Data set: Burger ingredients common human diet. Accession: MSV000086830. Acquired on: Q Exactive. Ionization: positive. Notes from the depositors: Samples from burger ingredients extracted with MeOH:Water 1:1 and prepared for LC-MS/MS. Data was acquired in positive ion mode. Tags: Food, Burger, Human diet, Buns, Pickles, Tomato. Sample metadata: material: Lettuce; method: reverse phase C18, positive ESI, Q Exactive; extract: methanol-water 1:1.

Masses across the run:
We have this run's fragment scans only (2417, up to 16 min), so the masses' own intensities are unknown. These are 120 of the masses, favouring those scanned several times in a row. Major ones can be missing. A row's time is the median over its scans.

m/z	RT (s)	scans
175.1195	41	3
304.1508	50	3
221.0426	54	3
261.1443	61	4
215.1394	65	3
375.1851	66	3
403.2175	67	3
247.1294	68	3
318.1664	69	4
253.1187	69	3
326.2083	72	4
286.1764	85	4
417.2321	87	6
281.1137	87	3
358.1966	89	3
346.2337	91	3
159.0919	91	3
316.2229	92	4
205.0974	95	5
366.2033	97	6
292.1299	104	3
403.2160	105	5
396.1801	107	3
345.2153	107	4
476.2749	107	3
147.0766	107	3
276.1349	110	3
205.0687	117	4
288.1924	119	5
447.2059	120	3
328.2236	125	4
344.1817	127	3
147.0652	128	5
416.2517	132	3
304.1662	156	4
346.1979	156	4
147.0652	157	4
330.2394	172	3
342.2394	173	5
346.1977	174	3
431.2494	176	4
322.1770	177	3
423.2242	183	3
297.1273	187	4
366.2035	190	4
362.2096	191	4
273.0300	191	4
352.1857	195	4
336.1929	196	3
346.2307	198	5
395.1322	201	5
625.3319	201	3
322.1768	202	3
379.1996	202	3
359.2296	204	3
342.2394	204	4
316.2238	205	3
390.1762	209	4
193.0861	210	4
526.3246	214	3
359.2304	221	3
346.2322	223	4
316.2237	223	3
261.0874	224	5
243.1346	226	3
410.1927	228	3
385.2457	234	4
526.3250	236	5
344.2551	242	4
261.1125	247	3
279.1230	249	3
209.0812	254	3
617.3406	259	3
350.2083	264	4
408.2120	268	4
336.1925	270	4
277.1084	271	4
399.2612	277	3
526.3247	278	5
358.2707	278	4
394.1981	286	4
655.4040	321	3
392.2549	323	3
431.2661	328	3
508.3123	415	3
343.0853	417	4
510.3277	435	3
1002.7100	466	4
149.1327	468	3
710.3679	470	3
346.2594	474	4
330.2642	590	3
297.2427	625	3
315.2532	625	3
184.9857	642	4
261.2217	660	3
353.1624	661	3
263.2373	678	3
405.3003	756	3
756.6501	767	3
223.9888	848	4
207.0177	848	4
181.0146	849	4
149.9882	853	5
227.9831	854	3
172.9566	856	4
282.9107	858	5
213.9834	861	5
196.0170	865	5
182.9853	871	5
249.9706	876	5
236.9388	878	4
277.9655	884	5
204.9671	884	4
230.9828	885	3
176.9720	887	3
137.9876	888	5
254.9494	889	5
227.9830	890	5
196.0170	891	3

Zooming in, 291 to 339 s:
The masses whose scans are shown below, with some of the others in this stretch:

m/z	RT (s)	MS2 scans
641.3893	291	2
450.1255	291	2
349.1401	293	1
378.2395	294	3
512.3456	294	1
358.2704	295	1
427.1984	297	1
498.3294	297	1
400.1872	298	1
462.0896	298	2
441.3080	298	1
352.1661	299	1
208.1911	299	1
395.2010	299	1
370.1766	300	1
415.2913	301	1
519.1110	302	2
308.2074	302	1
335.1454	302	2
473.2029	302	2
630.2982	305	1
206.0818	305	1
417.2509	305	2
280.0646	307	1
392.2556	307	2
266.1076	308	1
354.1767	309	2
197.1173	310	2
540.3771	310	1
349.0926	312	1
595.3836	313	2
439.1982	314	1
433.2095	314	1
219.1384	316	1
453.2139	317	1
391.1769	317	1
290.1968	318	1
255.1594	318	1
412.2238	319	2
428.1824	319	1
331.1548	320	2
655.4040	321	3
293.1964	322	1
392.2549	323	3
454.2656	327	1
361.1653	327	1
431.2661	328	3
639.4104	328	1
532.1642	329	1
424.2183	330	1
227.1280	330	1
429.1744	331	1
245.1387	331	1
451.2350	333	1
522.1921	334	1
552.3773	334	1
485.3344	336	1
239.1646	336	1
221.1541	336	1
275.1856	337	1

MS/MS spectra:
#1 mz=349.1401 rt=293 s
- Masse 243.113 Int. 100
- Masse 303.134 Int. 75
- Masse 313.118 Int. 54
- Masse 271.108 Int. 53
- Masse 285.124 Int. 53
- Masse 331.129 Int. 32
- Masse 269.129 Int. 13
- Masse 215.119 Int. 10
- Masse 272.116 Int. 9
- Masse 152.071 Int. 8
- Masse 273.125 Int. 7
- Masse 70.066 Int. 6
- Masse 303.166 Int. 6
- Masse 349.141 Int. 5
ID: Ion C17H21N2O6+, likely [M+H]+ of C17H20N2O6; structure open. Estimated probability 0.88.
Peak formulas, by exact mass: 349.141 precursor; 331.129 C17H19N2O5+ (H2O lost); 313.118 C17H17N2O4+ (2 H2O lost); 303.134 C16H19N2O4+ (CH2O2 lost); 285.124 C16H17N2O3+ (CH2O2 + H2O lost); 271.108 C15H15N2O3+ (C2H6O3 lost); 269.129 C16H17N2O2+ (CH4O4 lost); 243.113 C14H15N2O2+; 215.119 C13H15N2O+; 152.071 C8H10NO2+; 70.066 C4H8N+

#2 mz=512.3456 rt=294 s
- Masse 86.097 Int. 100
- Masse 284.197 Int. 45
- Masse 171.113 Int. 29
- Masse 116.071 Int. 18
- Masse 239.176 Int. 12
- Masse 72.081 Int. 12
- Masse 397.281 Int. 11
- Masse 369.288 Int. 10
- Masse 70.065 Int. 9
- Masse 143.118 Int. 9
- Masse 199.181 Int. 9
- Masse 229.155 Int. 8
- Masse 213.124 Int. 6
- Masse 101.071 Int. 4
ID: Ion C25H46N5O6+, likely [M+H]+ of C25H45N5O6; structure open. Estimated probability 0.98.
Peak formulas, by exact mass: 397.281 C20H37N4O4+; 284.197 C14H26N3O3+; 239.176 C13H23N2O2+; 229.155 C11H21N2O3+; 213.124 C10H17N2O3+; 199.181 C11H23N2O+; 171.113 C8H15N2O2+; 143.118 C7H15N2O+; 116.071 C5H10NO2+; 86.097 C5H12N+; 72.081 C4H10N+; 70.065 C4H8N+

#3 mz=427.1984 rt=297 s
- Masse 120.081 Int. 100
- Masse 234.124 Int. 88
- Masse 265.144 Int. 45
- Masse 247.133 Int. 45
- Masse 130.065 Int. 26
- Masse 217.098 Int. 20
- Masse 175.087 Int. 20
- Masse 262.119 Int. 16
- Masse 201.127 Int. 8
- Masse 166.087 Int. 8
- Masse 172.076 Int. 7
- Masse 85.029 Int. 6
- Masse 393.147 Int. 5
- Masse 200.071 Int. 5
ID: [M+H]+ of C22H26N4O5; probably Asn-Phe-Phe, NC(=O)CC(N)C(=O)NC(Cc1ccccc1)C(=O)NC(Cc1ccccc1)C(=O)O or a near isomer. Estimated probability 0.72. Class: Polypeptides.
Peak formulas, by exact mass: 265.144 C15H21O4+; 262.119 C13H16N3O3+; 247.133 C15H19O3+; 234.124 C12H16N3O2+; 217.098 C12H13N2O2+; 201.127 C14H17O+; 200.071 C12H10NO2+; 175.087 C10H11N2O+; 172.076 C11H10NO+; 166.087 C9H12NO2+; 130.065 C9H8N+; 120.081 C8H10N+; 85.029 C4H5O2+

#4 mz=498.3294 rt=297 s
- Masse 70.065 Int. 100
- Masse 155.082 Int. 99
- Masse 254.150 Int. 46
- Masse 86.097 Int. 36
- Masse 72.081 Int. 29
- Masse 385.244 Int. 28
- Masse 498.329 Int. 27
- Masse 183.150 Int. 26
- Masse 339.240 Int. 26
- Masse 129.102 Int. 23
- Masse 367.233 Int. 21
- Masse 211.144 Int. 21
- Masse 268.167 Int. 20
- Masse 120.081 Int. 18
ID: Ion C24H44N5O6+, likely [M+H]+ of C24H43N5O6; structure open. Estimated probability 0.94.
Peak formulas, by exact mass: 498.329 precursor; 385.244 C18H33N4O5+; 367.233 C18H31N4O4+; 339.240 C17H31N4O3+; 268.167 C13H22N3O3+; 254.150 C12H20N3O3+; 211.144 C11H19N2O2+; 183.150 C10H19N2O+; 155.082 C7H11N2O2+; 129.102 C6H13N2O+; 120.081 C8H10N+; 86.097 C5H12N+; 72.081 C4H10N+; 70.065 C4H8N+

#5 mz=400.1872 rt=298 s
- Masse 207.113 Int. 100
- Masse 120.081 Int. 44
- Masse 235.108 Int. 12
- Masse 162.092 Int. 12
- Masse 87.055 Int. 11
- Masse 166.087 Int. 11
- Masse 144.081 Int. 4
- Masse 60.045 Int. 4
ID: [M+H]+ of C21H25N3O5; probably Ser-Phe-Phe, NC(CO)C(=O)NC(Cc1ccccc1)C(=O)NC(Cc1ccccc1)C(=O)O or a near isomer. Estimated probability 0.78.
Peak formulas, by exact mass: 235.108 C12H15N2O3+; 207.113 C11H15N2O2+; 166.087 C9H12NO2+; 162.092 C10H12NO+; 120.081 C8H10N+; 87.055 C3H7N2O+

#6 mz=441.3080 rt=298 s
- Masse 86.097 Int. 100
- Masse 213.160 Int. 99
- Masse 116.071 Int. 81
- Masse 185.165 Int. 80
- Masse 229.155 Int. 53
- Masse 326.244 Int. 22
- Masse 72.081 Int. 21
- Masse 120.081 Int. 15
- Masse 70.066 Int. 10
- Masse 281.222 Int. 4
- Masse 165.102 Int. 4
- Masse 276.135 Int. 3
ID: Ion C22H41N4O5+, likely [M+H]+ of C22H40N4O5; structure open. Estimated probability 0.97.
Peak formulas, by exact mass: 326.244 C17H32N3O3+; 281.222 C16H29N2O2+; 229.155 C11H21N2O3+; 213.160 C11H21N2O2+; 185.165 C10H21N2O+; 165.102 C9H13N2O+; 120.081 C8H10N+; 116.071 C5H10NO2+; 86.097 C5H12N+; 72.081 C4H10N+; 70.066 C4H8N+

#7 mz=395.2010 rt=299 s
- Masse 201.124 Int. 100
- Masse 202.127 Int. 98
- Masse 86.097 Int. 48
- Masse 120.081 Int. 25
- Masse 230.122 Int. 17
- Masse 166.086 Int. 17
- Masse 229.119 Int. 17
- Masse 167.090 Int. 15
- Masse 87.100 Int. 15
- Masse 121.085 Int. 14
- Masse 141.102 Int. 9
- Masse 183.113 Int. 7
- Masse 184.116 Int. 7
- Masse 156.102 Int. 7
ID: [M+H]+ of C19H27N3O6; a weak lead is Asp-Leu-Phe, CC(C)CC(NC(=O)C(N)CC(=O)O)C(=O)NC(Cc1ccccc1)C(=O)O or something close to it. What was isolated is the M+1 isotope of that ion. Estimated probability 0.52.

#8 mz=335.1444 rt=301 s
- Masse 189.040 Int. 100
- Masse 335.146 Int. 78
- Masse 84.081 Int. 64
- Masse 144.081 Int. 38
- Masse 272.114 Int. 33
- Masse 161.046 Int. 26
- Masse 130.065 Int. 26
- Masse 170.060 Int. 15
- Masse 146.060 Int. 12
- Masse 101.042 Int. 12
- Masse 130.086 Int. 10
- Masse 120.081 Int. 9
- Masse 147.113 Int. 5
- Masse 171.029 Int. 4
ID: Tentatively Lipoyllysine, NC(CCCCNC(=O)CCCCC1CCSS1)C(=O)O (C14H26N2O3S2, [M+H]+). Estimated probability 0.70. Class: Dithiolanes.
Peak formulas, by exact mass: 335.146 precursor; 272.114 C13H22NOS2+ (CH5NO2 lost); 189.040 C8H13OS2+; 171.029 C8H11S2+; 170.060 C11H8NO+; 161.046 C7H13S2+; 147.113 C6H15N2O2+; 146.060 C9H8NO+; 144.081 C10H10N+; 130.086 C6H12NO2+; 130.065 C9H8N+; 120.081 C8H10N+; 101.042 C5H9S+; 84.081 C5H10N+
Candidates for C14H26N2O3S2 [M+H]+, with the chance of each: Lipoyllysine, NC(CCCCNC(=O)CCCCC1CCSS1)C(=O)O 0.70; 6-amino-2-[5-(dithiolan-3-yl)pentanoylamino]hexanoic acid, NCCCCC(NC(=O)CCCCC1CCSS1)C(=O)O 0.04; other 0.26

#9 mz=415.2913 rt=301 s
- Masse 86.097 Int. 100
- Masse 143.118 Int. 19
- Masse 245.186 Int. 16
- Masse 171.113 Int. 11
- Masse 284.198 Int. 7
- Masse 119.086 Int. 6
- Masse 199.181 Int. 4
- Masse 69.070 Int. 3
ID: [M+H]+ of C20H38N4O5; a weak lead is CC(C)CC(NC(=O)C(CC(C)C)NC(=O)C(NC(=O)C(C)N)C(C)C)C(=O)O or something close to it. Estimated probability 0.51. Class: Polypeptides.
Peak formulas, by exact mass: 284.198 C14H26N3O3+; 245.186 C12H25N2O3+; 199.181 C11H23N2O+; 171.113 C8H15N2O2+; 143.118 C7H15N2O+; 119.086 C9H11+; 86.097 C5H12N+

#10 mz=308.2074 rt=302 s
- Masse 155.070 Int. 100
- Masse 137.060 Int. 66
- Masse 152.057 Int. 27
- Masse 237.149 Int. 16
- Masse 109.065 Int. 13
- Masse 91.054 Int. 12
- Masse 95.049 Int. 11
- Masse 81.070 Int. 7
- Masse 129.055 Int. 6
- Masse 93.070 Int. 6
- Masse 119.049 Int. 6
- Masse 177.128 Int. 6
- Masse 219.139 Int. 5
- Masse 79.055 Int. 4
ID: Ion formula probably C14H30NO6+. The call may need more than this one scan. Estimated probability 0.65.
Peak formulas, by exact mass: 237.149 C14H21O3+; 219.139 C14H19O2+; 177.128 C12H17O+; 155.070 C8H11O3+; 137.060 C8H9O2+; 129.055 C6H9O3+; 119.049 C8H7O+; 109.065 C7H9O+; 95.049 C6H7O+; 93.070 C7H9+; 91.054 C7H7+; 81.070 C6H9+

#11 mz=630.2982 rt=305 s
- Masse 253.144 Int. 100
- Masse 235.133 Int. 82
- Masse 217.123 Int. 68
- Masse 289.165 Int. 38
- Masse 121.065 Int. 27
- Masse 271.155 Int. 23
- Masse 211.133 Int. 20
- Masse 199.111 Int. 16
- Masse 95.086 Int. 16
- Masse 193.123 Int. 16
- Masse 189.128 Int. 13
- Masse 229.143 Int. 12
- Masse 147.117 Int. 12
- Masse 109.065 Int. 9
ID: Ion C26H48NO16+, likely [M+NH4]+ of C26H44O16; structure open. Estimated probability 0.99.
Peak formulas, by exact mass: 289.165 C14H25O6+; 271.155 C14H23O5+; 253.144 C14H21O4+; 235.133 C14H19O3+; 229.143 C12H21O4+; 217.123 C14H17O2+; 211.133 C12H19O3+; 199.111 C14H15O+; 193.123 C12H17O2+; 189.128 C13H17O+; 147.117 C11H15+; 121.065 C8H9O+; 109.065 C7H9O+; 95.086 C7H11+
Candidates for C26H44O16 [M+NH4]+, with the chance of each: CC(CC=CCC(C)C(CC(=O)O)OC1OC(CO)C(O)C(O)C1O)C(CC(=O)O)OC1OC(CO)C(O)C(O)C1O 0.17; other 0.83

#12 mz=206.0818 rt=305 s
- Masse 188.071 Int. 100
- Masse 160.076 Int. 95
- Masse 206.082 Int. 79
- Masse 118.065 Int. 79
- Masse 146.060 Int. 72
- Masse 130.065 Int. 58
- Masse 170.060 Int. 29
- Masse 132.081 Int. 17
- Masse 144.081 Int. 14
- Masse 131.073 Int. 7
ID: [M+H]+ of Indolelactic acid (C11H11NO3); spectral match. O=C(O)C(O)Cc1c[nH]c2ccccc12.
Peak formulas, by exact mass: 206.082 precursor; 188.071 C11H10NO2+ (H2O lost); 170.060 C11H8NO+ (2 H2O lost); 160.076 C10H10NO+ (CH2O2 lost); 146.060 C9H8NO+ (C2H4O2 lost); 144.081 C10H10N+ (CH2O3 lost); 132.081 C9H10N+ (piece *Cc1c[nH]c2ccccc12); 130.065 C9H8N+ indolylmethyl (quinolinium); 118.065 C8H8N+ (piece *c1c[nH]c2ccccc12)

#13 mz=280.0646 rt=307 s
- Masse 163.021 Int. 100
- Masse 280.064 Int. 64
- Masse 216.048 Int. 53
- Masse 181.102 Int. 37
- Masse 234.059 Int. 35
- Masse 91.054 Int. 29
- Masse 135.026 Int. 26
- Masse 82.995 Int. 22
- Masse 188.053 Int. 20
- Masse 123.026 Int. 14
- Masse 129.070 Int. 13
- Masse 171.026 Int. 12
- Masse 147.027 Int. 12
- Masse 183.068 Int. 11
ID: Ion C13H14NO4S+, likely [M+H]+ of C13H13NO4S; structure open. Estimated probability 0.76.
Peak formulas, by exact mass: 280.064 precursor; 234.059 C12H12NO2S+ (CH2O2 lost); 216.048 C12H10NOS+ (CH2O2 + H2O lost); 188.053 C11H10NS+ (C2H4O4 lost); 183.068 C12H9NO+•; 171.026 C11H7S+; 163.021 C9H7OS+; 147.027 C9H7S+; 135.026 C8H7S+; 129.070 C10H9+; 123.026 C7H7S+; 91.054 C7H7+; 82.995 C4H3S+
Candidates for C13H13NO4S [M+H]+, with the chance of each: O=C(O)C1CSC(C(=O)O)CC(c2ccccc2)=N1 0.11; other 0.89

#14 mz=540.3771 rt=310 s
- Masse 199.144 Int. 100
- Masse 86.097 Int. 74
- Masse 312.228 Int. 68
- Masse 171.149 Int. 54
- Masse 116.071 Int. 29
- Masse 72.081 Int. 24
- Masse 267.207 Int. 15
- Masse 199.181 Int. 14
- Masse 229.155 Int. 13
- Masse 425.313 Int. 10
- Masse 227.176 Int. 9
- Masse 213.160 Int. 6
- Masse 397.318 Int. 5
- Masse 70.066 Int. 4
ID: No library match. Candidate ion formulas, none certain: C27H50N5O6+ 0.11. Small ions: 171.149 C9H19N2O+, 116.071 C5H10NO2+, 86.097 C5H12N+, 72.081 C4H10N+. Often a marker: 86.097 (leucine or isoleucine immonium); isomers are possible.

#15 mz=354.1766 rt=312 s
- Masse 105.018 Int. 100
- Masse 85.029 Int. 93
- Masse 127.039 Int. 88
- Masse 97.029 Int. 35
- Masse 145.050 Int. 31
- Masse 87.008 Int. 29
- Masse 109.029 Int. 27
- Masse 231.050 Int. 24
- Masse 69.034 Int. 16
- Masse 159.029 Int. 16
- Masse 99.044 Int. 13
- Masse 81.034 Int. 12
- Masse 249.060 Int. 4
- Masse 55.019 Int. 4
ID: Ion C14H28NO9+, likely [M+NH4]+ of C14H24O9; structure open. Estimated probability 1.00. Class: Fatty Acyls.
Peak formulas, by exact mass: 159.029 C6H7O5+; 145.050 C6H9O4+; 127.039 C6H7O3+; 109.029 C6H5O2+; 105.018 C3H5O4+; 99.044 C5H7O2+; 97.029 C5H5O2+; 87.008 C3H3O3+; 85.029 C4H5O2+; 81.034 C5H5O+; 69.034 C4H5O+
Candidates for C14H24O9 [M+NH4]+, with the chance of each: CC(C)CCOC1OC(COC(=O)CC(=O)O)C(O)C(O)C1O (in silico) 0.07; CCCCCOC1OC(COC(=O)CC(=O)O)C(O)C(O)C1O (in silico) 0.05; other 0.88

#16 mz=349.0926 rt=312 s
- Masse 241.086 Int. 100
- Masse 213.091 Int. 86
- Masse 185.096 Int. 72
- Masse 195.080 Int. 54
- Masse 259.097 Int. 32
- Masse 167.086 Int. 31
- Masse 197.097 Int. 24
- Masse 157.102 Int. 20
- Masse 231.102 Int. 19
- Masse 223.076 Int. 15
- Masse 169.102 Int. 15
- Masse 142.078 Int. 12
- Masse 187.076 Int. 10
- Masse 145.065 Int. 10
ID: Ion C17H17O8+, likely [M+H]+ of C17H16O8; structure open. Estimated probability 0.87.
Peak formulas, by exact mass: 259.097 C15H15O4+ (C2H2O4 lost); 241.086 C15H13O3+; 231.102 C14H15O3+; 223.076 C15H11O2+; 213.091 C14H13O2+; 197.097 C14H13O+; 195.080 C14H11O+; 187.076 C12H11O2+; 185.096 C13H13O+; 169.102 C13H13+; 167.086 C13H11+; 157.102 C12H13+; 145.065 C10H9O+; 142.078 C11H10+•
Candidates for C17H16O8 [M+H]+, with the chance of each: Lactucin 15-oxalate, C=C1C(=O)OC2C3C(COC(=O)C(=O)O)=CC(=O)C3=C(C)CC(O)C12 0.14; other 0.86

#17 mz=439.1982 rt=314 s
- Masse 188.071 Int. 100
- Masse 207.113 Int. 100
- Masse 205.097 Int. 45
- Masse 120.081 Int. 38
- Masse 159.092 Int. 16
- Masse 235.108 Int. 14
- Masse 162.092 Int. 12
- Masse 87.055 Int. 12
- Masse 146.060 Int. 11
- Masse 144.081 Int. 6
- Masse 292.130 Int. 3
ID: [M+H]+ of C23H26N4O5; probably NC(CO)C(=O)NC(Cc1ccccc1)C(=O)NC(Cc1c[nH]c2ccccc12)C(=O)O or a near isomer. Estimated probability 0.71.
Peak formulas, by exact mass: 235.108 C12H15N2O3+; 207.113 C11H15N2O2+; 205.097 C11H13N2O2+; 188.071 C11H10NO2+; 162.092 C10H12NO+; 159.092 C10H11N2+; 146.060 C9H8NO+; 144.081 C10H10N+; 120.081 C8H10N+; 87.055 C3H7N2O+

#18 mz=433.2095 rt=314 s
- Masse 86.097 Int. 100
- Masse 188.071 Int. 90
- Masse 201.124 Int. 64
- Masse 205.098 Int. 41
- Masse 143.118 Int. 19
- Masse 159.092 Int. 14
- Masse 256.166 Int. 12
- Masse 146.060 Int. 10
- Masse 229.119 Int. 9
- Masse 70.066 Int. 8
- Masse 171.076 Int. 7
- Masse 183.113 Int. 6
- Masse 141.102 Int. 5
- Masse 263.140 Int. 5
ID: [M+H]+ of C21H28N4O6; a weak lead is CCC(C)C(N)C(=O)NC(CC(=O)O)C(=O)NC(Cc1c[nH]c2ccccc12)C(=O)O or something close to it. Estimated probability 0.53. Class: Polypeptides.
Peak formulas, by exact mass: 263.140 C14H19N2O3+; 256.166 C12H22N3O3+; 229.119 C10H17N2O4+; 205.098 C11H13N2O2+; 201.124 C9H17N2O3+; 188.071 C11H10NO2+; 183.113 C9H15N2O2+; 171.076 C7H11N2O3+; 159.092 C10H11N2+; 146.060 C9H8NO+; 143.118 C7H15N2O+; 141.102 C7H13N2O+; 86.097 C5H12N+; 70.066 C4H8N+
Candidates for C21H28N4O6 [M+H]+, with the chance of each: CCC(C)C(N)C(=O)NC(CC(=O)O)C(=O)NC(Cc1c[nH]c2ccccc12)C(=O)O 0.37; other 0.63

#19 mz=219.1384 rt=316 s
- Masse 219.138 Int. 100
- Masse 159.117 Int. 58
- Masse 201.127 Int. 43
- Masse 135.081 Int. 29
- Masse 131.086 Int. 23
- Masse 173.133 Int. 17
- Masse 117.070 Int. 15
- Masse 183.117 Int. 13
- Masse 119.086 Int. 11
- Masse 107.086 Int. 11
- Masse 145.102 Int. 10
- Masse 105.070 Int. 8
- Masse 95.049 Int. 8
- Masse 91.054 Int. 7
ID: The ion is C14H19O2+. Estimated probability 1.00.
Peak formulas, by exact mass: 219.138 precursor; 201.127 C14H17O+ (H2O lost); 183.117 C14H15+ (2 H2O lost); 173.133 C13H17+ (CH2O2 lost); 159.117 C12H15+ (C2H4O2 lost); 145.102 C11H13+ (C3H6O2 lost); 135.081 C9H11O+ (C5H8O lost); 131.086 C10H11+ (C4H8O2 lost); 119.086 C9H11+; 117.070 C9H9+; 107.086 C8H11+; 105.070 C8H9+; 95.049 C6H7O+; 91.054 C7H7+

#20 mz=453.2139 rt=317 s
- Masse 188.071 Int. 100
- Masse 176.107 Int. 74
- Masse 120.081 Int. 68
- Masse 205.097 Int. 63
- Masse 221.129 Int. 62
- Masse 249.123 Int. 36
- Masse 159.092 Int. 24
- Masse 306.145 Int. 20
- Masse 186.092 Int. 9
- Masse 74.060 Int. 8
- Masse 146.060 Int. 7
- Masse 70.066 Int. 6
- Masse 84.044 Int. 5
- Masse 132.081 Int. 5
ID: [M+H]+ of C24H28N4O5; probably CC(O)C(N)C(=O)NC(Cc1ccccc1)C(=O)NC(Cc1c[nH]c2ccccc12)C(=O)O or a near isomer. Estimated probability 0.73. Class: Polypeptides.
Peak formulas, by exact mass: 306.145 C15H20N3O4+; 249.123 C13H17N2O3+; 221.129 C12H17N2O2+; 205.097 C11H13N2O2+; 188.071 C11H10NO2+; 186.092 C12H12NO+; 176.107 C11H14NO+; 159.092 C10H11N2+; 146.060 C9H8NO+; 132.081 C9H10N+; 120.081 C8H10N+; 84.044 C4H6NO+; 74.060 C3H8NO+; 70.066 C4H8N+

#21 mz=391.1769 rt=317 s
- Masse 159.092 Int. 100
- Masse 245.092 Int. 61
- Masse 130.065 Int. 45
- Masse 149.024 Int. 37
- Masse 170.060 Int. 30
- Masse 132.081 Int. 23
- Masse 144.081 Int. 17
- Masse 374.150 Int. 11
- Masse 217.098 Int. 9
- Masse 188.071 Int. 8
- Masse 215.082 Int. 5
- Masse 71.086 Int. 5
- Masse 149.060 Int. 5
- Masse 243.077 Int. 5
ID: Level 2: H-trp-trp-oh | C22H22N4O3 | [M+H]+ | NC(Cc1c[nH]c2ccccc12)C(=O)NC(Cc1c[nH]c2ccccc12)C(=O)O. (Carboxylic acids and derivatives).
Peak formulas, by exact mass: 374.150 C22H20N3O3+ (NH3 lost); 245.092 C13H13N2O3+; 243.077 C13H11N2O3+; 217.098 C12H13N2O2+; 215.082 C12H11N2O2+; 188.071 C11H10NO2+ (piece *C(Cc1c[nH]c2ccccc12)C(=O)O); 170.060 C11H8NO+; 159.092 C10H11N2+ tryptophan immonium; 149.024 C8H5O3+; 144.081 C10H10N+; 132.081 C9H10N+ (piece *Cc1c[nH]c2ccccc12); 130.065 C9H8N+ indolylmethyl (quinolinium); 71.086 C5H11+

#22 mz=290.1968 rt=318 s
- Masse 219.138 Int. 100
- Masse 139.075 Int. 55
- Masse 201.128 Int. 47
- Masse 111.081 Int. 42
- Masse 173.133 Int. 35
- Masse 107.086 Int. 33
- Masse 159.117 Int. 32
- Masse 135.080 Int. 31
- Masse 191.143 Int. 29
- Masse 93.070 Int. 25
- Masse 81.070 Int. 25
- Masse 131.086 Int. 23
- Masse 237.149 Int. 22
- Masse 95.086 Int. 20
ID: Ion C14H28NO5+, likely [M+NH4]+ of C14H24O5; structure open. Estimated probability 0.98.
Peak formulas, by exact mass: 237.149 C14H21O3+ (2 H2O + NH3 lost); 219.138 C14H19O2+; 201.128 C14H17O+; 191.143 C13H19O+; 173.133 C13H17+; 159.117 C12H15+; 139.075 C8H11O2+; 135.080 C9H11O+; 131.086 C10H11+; 111.081 C7H11O+; 107.086 C8H11+; 95.086 C7H11+; 93.070 C7H9+; 81.070 C6H9+

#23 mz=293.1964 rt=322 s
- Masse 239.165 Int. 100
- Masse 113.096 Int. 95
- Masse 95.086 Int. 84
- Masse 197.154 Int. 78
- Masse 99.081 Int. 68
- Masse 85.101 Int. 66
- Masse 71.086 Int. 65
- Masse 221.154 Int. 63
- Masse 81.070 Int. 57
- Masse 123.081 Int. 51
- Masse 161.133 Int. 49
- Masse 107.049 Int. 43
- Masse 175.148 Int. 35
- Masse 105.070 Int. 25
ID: Ion formula probably C14H29O6+. Estimated probability 0.52.
Peak formulas, by exact mass: 239.165 C14H23O3+ (3 H2O lost); 221.154 C14H21O2+; 197.154 C12H21O2+; 175.148 C13H19+; 161.133 C12H17+; 123.081 C8H11O+; 113.096 C7H13O+; 107.049 C7H7O+; 105.070 C8H9+; 99.081 C6H11O+; 95.086 C7H11+; 85.101 C6H13+; 81.070 C6H9+; 71.086 C5H11+

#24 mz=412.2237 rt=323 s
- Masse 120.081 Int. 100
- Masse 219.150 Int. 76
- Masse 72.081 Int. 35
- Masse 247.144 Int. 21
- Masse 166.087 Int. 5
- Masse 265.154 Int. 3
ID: Ion C23H30N3O4+, likely [M+H]+ of C23H29N3O4; structure open. Estimated probability 1.00.
Peak formulas, by exact mass: 247.144 C14H19N2O2+; 219.150 C13H19N2O+; 166.087 C9H12NO2+; 120.081 C8H10N+; 72.081 C4H10N+

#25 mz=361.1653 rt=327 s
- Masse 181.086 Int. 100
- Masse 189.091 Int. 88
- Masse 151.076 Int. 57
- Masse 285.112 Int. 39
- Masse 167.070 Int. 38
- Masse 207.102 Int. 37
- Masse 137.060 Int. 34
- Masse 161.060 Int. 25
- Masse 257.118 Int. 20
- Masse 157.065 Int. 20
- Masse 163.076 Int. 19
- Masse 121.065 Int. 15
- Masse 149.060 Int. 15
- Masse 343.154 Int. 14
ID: The ion is C20H25O6+. Estimated probability 1.00.
Peak formulas, by exact mass: 343.154 C20H23O5+ (H2O lost); 285.112 C17H17O4+ (C3H8O2 lost); 257.118 C16H17O3+; 207.102 C12H15O3+; 189.091 C12H13O2+; 181.086 C10H13O3+; 167.070 C9H11O3+; 163.076 C10H11O2+; 161.060 C10H9O2+; 157.065 C11H9O+; 151.076 C9H11O2+; 149.060 C9H9O2+; 137.060 C8H9O2+; 121.065 C8H9O+

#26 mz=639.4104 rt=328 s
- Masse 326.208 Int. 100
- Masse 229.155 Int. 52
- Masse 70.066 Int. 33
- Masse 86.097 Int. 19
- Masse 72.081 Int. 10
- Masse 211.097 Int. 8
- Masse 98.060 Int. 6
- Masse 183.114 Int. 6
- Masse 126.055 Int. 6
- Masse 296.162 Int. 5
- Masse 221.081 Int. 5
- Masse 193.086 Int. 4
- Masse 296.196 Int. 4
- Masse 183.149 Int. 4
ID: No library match. Formula: undetermined. Small ions: 126.055 C6H8NO2+, 98.060 C5H8NO+, 86.097 C5H12N+, 72.081 C4H10N+, 70.066 C4H8N+. Often a marker: 86.097 (leucine or isoleucine immonium), 70.066 (proline immonium); isomers are possible.

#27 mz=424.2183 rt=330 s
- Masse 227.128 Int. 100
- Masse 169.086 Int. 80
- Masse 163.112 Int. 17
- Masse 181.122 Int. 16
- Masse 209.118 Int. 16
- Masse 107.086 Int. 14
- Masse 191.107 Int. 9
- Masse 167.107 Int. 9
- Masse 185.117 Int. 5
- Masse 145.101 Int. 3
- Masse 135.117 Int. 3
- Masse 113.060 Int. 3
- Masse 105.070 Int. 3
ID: The ion is C18H34NO10+. Estimated probability 1.00.
Peak formulas, by exact mass: 227.128 C12H19O4+; 209.118 C12H17O3+; 191.107 C12H15O2+; 185.117 C10H17O3+; 181.122 C11H17O2+; 169.086 C9H13O3+; 167.107 C10H15O2+; 163.112 C11H15O+; 107.086 C8H11+

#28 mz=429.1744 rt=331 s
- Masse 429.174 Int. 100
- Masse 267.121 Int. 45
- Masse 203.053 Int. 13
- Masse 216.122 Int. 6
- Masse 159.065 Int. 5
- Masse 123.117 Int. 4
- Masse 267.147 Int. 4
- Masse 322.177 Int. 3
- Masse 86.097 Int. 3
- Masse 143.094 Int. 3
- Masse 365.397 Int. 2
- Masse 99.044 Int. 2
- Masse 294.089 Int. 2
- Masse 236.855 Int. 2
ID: Ion C18H30NaO10+, likely [M+Na]+ of C18H30O10; structure open. Another ion of the same compound would help confirm this. Estimated probability 0.92.
Peak formulas, by exact mass: 429.174 precursor; 267.121 C12H20NaO5+; 203.053 C6H12NaO6+; 159.065 C7H11O4+; 123.117 C9H15+; 99.044 C5H7O2+

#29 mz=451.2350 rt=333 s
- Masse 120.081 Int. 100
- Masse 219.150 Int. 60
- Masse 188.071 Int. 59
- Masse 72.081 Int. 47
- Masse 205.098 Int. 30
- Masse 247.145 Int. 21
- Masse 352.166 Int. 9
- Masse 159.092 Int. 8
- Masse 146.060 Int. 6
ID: [M+H]+ of C25H30N4O4; a weak lead is CC(C)C(N)C(=O)NC(Cc1ccccc1)C(=O)NC(Cc1c[nH]c2ccccc12)C(=O)O or something close to it. Estimated probability 0.64.
Peak formulas, by exact mass: 352.166 C20H22N3O3+ (C5H9NO lost); 247.145 C14H19N2O2+; 219.150 C13H19N2O+; 205.098 C11H13N2O2+; 188.071 C11H10NO2+; 159.092 C10H11N2+; 146.060 C9H8NO+; 120.081 C8H10N+; 72.081 C4H10N+

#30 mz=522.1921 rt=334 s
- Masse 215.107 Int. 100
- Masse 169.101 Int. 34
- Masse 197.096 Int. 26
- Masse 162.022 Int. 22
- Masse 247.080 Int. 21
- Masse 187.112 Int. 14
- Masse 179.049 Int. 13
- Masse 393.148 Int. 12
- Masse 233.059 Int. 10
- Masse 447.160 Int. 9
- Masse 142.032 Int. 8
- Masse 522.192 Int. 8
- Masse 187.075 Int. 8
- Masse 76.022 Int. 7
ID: Ion formula probably C24H32N3O8S+. Estimated probability 0.69. Class: Carboxylic acids and derivatives.
Peak formulas, by exact mass: 522.192 precursor; 447.160 C22H27N2O6S+ (C2H5NO2 lost); 393.148 C19H25N2O5S+; 247.080 C14H15O2S+; 215.107 C14H15O2+; 187.112 C13H15O+; 187.075 C12H11O2+; 169.101 C13H13+; 162.022 C5H8NO3S+; 142.032 C6H8NOS+; 76.022 C2H6NS+
Candidates for C24H31N3O8S [M+H]+, with the chance of each: CCCC1(SCC(NC(=O)CCC(N)C(=O)O)C(=O)NCC(=O)O)C=CC2CC=CC3C(=O)OC1=C23 0.40; other 0.60

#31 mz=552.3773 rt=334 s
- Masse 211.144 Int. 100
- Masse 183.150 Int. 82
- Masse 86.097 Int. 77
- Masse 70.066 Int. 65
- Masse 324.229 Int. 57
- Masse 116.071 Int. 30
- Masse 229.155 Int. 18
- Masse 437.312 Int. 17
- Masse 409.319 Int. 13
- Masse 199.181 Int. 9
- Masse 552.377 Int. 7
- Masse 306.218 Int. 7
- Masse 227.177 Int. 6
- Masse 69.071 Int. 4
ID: Ion C28H50N5O6+, likely [M+H]+ of C28H49N5O6; structure open. Estimated probability 0.94.
Peak formulas, by exact mass: 552.377 precursor; 437.312 C23H41N4O4+; 409.319 C22H41N4O3+; 324.229 C17H30N3O3+; 306.218 C17H28N3O2+; 229.155 C11H21N2O3+; 211.144 C11H19N2O2+; 199.181 C11H23N2O+; 183.150 C10H19N2O+; 116.071 C5H10NO2+; 86.097 C5H12N+; 70.066 C4H8N+
Candidates for C28H49N5O6 [M+H]+, with the chance of each: CC(C)CC(N)C(=O)N1CCCC1C(=O)NC(CC(C)C)C(=O)N1CCCC1C(=O)NC(CC(C)C)C(=O)O 0.22; CCC(C)C(N)C(=O)N1CCCC1C(=O)NC(C(=O)N1CCCC1C(=O)NC(C(=O)O)C(C)CC)C(C)CC (in silico) 0.14; other 0.64

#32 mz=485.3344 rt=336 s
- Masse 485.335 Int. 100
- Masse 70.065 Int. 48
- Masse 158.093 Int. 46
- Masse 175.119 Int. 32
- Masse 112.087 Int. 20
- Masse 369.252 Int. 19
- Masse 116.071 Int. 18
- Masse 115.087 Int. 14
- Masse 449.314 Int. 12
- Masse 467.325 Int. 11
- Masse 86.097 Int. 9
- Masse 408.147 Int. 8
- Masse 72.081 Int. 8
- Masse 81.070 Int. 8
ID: Ion formula probably C24H45N4O6+. Estimated probability 0.74.
Peak formulas, by exact mass: 485.335 precursor; 467.325 C24H43N4O5+ (H2O lost); 449.314 C24H41N4O4+ (2 H2O lost); 369.252 C20H35NO5+•; 175.119 C6H15N4O2+; 158.093 C6H12N3O2+; 116.071 C5H10NO2+; 115.087 C5H11N2O+; 112.087 C5H10N3+; 86.097 C5H12N+; 81.070 C6H9+; 72.081 C4H10N+; 70.065 C4H8N+

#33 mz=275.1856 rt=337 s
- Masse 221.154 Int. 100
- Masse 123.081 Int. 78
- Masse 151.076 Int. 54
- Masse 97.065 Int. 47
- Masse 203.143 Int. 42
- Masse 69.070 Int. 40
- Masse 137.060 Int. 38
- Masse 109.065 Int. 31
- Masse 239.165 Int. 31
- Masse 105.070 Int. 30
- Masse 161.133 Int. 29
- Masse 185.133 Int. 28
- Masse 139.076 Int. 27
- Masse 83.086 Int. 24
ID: Ion C14H27O5+, likely [M+H]+ of C14H26O5; structure open. Estimated probability 0.98.
Peak formulas, by exact mass: 239.165 C14H23O3+ (2 H2O lost); 221.154 C14H21O2+ (3 H2O lost); 203.143 C14H19O+; 185.133 C14H17+; 161.133 C12H17+; 151.076 C9H11O2+; 139.076 C8H11O2+; 137.060 C8H9O2+; 123.081 C8H11O+; 109.065 C7H9O+; 105.070 C8H9+; 97.065 C6H9O+; 83.086 C6H11+; 69.070 C5H9+

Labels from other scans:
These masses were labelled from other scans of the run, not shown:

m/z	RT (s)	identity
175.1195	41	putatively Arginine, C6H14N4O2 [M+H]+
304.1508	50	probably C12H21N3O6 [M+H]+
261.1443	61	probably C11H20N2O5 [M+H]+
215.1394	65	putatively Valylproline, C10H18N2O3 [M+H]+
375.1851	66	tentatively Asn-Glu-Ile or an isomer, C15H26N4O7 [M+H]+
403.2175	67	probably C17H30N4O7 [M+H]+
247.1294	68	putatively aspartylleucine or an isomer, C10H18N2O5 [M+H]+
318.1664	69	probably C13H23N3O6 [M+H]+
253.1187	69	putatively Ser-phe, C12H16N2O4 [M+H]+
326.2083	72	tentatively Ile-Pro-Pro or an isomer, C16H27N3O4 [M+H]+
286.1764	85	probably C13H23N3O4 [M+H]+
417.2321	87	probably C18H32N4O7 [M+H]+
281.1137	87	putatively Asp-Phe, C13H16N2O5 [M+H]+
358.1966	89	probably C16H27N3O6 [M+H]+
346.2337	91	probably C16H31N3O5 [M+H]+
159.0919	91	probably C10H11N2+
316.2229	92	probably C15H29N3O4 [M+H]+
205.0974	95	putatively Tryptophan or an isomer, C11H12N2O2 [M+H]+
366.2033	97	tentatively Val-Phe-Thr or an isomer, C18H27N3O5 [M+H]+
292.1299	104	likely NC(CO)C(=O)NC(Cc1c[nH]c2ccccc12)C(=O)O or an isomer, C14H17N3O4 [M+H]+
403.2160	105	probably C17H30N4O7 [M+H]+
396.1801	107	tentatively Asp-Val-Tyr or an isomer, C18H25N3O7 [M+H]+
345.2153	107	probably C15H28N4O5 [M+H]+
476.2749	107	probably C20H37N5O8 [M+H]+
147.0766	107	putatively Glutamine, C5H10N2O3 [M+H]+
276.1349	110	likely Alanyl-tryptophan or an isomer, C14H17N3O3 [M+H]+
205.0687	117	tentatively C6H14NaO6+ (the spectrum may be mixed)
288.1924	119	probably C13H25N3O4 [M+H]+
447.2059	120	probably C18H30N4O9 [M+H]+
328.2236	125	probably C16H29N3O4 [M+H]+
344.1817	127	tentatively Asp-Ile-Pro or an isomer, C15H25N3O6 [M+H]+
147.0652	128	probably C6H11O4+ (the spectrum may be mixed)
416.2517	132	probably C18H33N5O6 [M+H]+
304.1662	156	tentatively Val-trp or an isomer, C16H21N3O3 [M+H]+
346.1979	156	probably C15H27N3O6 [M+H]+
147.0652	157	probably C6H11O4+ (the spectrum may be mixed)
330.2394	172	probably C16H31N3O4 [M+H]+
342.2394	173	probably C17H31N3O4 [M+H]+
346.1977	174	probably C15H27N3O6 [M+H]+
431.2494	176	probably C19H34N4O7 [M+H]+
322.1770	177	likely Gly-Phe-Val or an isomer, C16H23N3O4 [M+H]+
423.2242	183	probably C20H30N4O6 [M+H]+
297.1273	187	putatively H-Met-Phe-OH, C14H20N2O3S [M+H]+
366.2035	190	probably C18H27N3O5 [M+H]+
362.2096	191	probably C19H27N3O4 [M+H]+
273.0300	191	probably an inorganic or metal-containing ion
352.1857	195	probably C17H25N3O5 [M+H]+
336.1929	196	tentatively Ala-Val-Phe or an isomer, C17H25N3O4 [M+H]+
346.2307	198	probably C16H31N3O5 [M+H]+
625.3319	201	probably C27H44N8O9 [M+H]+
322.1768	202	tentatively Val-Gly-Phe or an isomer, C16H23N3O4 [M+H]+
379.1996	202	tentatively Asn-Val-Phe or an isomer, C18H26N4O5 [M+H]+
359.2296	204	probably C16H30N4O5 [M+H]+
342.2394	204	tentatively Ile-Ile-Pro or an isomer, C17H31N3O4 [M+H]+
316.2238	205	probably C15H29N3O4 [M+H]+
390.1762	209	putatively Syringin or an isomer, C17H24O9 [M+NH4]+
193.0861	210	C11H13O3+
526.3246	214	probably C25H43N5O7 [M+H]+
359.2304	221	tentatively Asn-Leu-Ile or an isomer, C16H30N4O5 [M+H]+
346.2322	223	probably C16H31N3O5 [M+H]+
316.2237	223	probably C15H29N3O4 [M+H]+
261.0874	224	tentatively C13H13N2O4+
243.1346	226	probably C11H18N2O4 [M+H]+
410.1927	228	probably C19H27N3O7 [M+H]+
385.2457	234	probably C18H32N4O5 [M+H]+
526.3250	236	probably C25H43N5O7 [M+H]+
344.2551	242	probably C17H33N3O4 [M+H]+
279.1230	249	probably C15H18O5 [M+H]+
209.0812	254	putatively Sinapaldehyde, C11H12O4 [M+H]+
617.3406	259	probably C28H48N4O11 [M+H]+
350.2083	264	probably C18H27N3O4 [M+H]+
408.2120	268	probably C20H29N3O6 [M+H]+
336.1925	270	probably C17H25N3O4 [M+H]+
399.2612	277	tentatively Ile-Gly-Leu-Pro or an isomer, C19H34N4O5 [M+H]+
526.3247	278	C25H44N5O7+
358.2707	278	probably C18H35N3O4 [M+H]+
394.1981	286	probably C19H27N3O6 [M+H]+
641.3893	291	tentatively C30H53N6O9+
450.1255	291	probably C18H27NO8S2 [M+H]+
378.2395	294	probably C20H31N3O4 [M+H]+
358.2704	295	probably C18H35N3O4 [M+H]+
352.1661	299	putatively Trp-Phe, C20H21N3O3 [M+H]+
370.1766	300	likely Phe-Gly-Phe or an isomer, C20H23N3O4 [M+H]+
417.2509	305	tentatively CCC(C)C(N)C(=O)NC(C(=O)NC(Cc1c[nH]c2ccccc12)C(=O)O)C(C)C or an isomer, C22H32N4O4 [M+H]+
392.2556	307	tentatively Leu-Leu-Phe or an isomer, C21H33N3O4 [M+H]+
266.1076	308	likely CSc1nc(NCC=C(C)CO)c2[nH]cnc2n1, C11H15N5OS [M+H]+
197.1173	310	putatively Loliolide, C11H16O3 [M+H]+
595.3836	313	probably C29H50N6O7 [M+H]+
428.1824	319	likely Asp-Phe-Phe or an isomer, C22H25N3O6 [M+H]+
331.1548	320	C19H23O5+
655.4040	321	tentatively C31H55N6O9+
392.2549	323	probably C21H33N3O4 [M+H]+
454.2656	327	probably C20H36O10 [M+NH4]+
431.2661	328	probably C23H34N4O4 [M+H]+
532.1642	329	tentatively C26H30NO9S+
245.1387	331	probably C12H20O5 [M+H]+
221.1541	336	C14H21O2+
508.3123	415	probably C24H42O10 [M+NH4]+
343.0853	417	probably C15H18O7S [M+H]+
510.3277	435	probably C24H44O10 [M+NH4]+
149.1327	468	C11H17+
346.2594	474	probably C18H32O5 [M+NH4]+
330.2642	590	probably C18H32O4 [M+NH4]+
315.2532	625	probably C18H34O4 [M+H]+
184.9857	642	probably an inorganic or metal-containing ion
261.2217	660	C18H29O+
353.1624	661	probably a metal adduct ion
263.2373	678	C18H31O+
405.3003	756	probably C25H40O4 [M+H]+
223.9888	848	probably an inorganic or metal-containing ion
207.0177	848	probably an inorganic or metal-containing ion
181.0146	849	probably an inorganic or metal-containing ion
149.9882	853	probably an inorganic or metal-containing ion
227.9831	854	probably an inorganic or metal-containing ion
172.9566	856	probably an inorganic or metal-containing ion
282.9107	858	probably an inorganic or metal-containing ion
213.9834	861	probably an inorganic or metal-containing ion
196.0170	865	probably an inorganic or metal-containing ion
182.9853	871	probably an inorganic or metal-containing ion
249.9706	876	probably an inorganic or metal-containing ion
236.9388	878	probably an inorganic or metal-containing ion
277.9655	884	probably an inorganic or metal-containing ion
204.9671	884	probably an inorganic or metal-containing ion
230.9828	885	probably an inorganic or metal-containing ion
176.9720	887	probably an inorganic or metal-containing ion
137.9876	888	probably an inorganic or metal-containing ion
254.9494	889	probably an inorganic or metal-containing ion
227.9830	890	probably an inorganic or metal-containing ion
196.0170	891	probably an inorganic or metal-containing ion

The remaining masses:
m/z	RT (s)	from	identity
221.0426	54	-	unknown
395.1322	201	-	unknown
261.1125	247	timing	probably [M+H-H2O]+ of the molecule that gives 279.1230 (C15H18O5)
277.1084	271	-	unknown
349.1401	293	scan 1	probably C17H20N2O6 [M+H]+
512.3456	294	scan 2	probably C25H45N5O6 [M+H]+
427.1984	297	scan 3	likely Asn-Phe-Phe or an isomer, C22H26N4O5 [M+H]+
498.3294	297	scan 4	probably C24H43N5O6 [M+H]+
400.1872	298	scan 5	likely Ser-Phe-Phe or an isomer, C21H25N3O5 [M+H]+
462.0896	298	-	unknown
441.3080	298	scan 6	probably C22H40N4O5 [M+H]+
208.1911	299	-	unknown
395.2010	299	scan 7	perhaps an isotope peak of C19H28N3O6+
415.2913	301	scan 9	tentatively CC(C)CC(NC(=O)C(CC(C)C)NC(=O)C(NC(=O)C(C)N)C(C)C)C(=O)O or an isomer, C20H38N4O5 [M+H]+
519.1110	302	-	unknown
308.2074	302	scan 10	tentatively C14H30NO6+
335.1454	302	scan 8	tentatively Lipoyllysine, C14H26N2O3S2 [M+H]+
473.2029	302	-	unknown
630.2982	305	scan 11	probably C26H44O16 [M+NH4]+
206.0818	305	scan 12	putatively Indolelactic acid, C11H11NO3 [M+H]+
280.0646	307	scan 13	probably C13H13NO4S [M+H]+
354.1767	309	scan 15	probably C14H24O9 [M+NH4]+
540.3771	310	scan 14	unknown
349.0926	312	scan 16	probably C17H16O8 [M+H]+
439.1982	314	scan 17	likely NC(CO)C(=O)NC(Cc1ccccc1)C(=O)NC(Cc1c[nH]c2ccccc12)C(=O)O or an isomer, C23H26N4O5 [M+H]+
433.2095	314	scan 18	tentatively CCC(C)C(N)C(=O)NC(CC(=O)O)C(=O)NC(Cc1c[nH]c2ccccc12)C(=O)O or an isomer, C21H28N4O6 [M+H]+
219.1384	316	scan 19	C14H19O2+
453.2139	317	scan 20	likely CC(O)C(N)C(=O)NC(Cc1ccccc1)C(=O)NC(Cc1c[nH]c2ccccc12)C(=O)O or an isomer, C24H28N4O5 [M+H]+
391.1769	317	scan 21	putatively H-trp-trp-oh, C22H22N4O3 [M+H]+
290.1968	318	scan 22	probably C14H24O5 [M+NH4]+
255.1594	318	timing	probably [M+H-H2O]+ of the molecule that gives 290.1968 (C14H24O5)
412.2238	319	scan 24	probably C23H29N3O4 [M+H]+
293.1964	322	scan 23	tentatively C14H29O6+
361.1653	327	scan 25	C20H25O6+
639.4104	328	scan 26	unknown
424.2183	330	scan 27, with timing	probably [M+NH4]+ of the molecule that gives 429.1744 (C18H30O10)
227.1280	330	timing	probably [M+H-H2O]+ of the molecule that gives 245.1387 (C12H20O5)
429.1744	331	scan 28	probably C18H30O10 [M+Na]+
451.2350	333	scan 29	tentatively CC(C)C(N)C(=O)NC(Cc1ccccc1)C(=O)NC(Cc1c[nH]c2ccccc12)C(=O)O or an isomer, C25H30N4O4 [M+H]+
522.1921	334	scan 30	tentatively C24H32N3O8S+
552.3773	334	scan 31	probably C28H49N5O6 [M+H]+
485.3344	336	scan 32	tentatively C24H45N4O6+
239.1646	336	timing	probably [M+H-2H2O]+ of the molecule that gives 275.1856 (C14H26O5)
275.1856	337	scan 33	probably C14H26O5 [M+H]+
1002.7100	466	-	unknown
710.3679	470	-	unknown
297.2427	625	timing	probably [M+H-H2O]+ of the molecule that gives 315.2532 (C18H34O4)
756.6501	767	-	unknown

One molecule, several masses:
- At 249 s, 2 masses probably come from one molecule, C15H18O5: 279.1230 [M+H]+ and 261.1125 [M+H-H2O]+.
- At 318 s, 2 masses probably come from one molecule, C14H24O5: 290.1968 [M+NH4]+ and 255.1594 [M+H-H2O]+.
- At 331 s, 2 masses probably come from one molecule, C18H30O10: 429.1744 [M+Na]+ and 424.2183 [M+NH4]+.
- At 331 s, 2 masses probably come from one molecule, C12H20O5: 245.1387 [M+H]+ and 227.1280 [M+H-H2O]+.
- At 337 s, 2 masses probably come from one molecule, C14H26O5: 275.1856 [M+H]+ and 239.1646 [M+H-2H2O]+.
- At 625 s, 2 masses probably come from one molecule, C18H34O4: 315.2532 [M+H]+ and 297.2427 [M+H-H2O]+.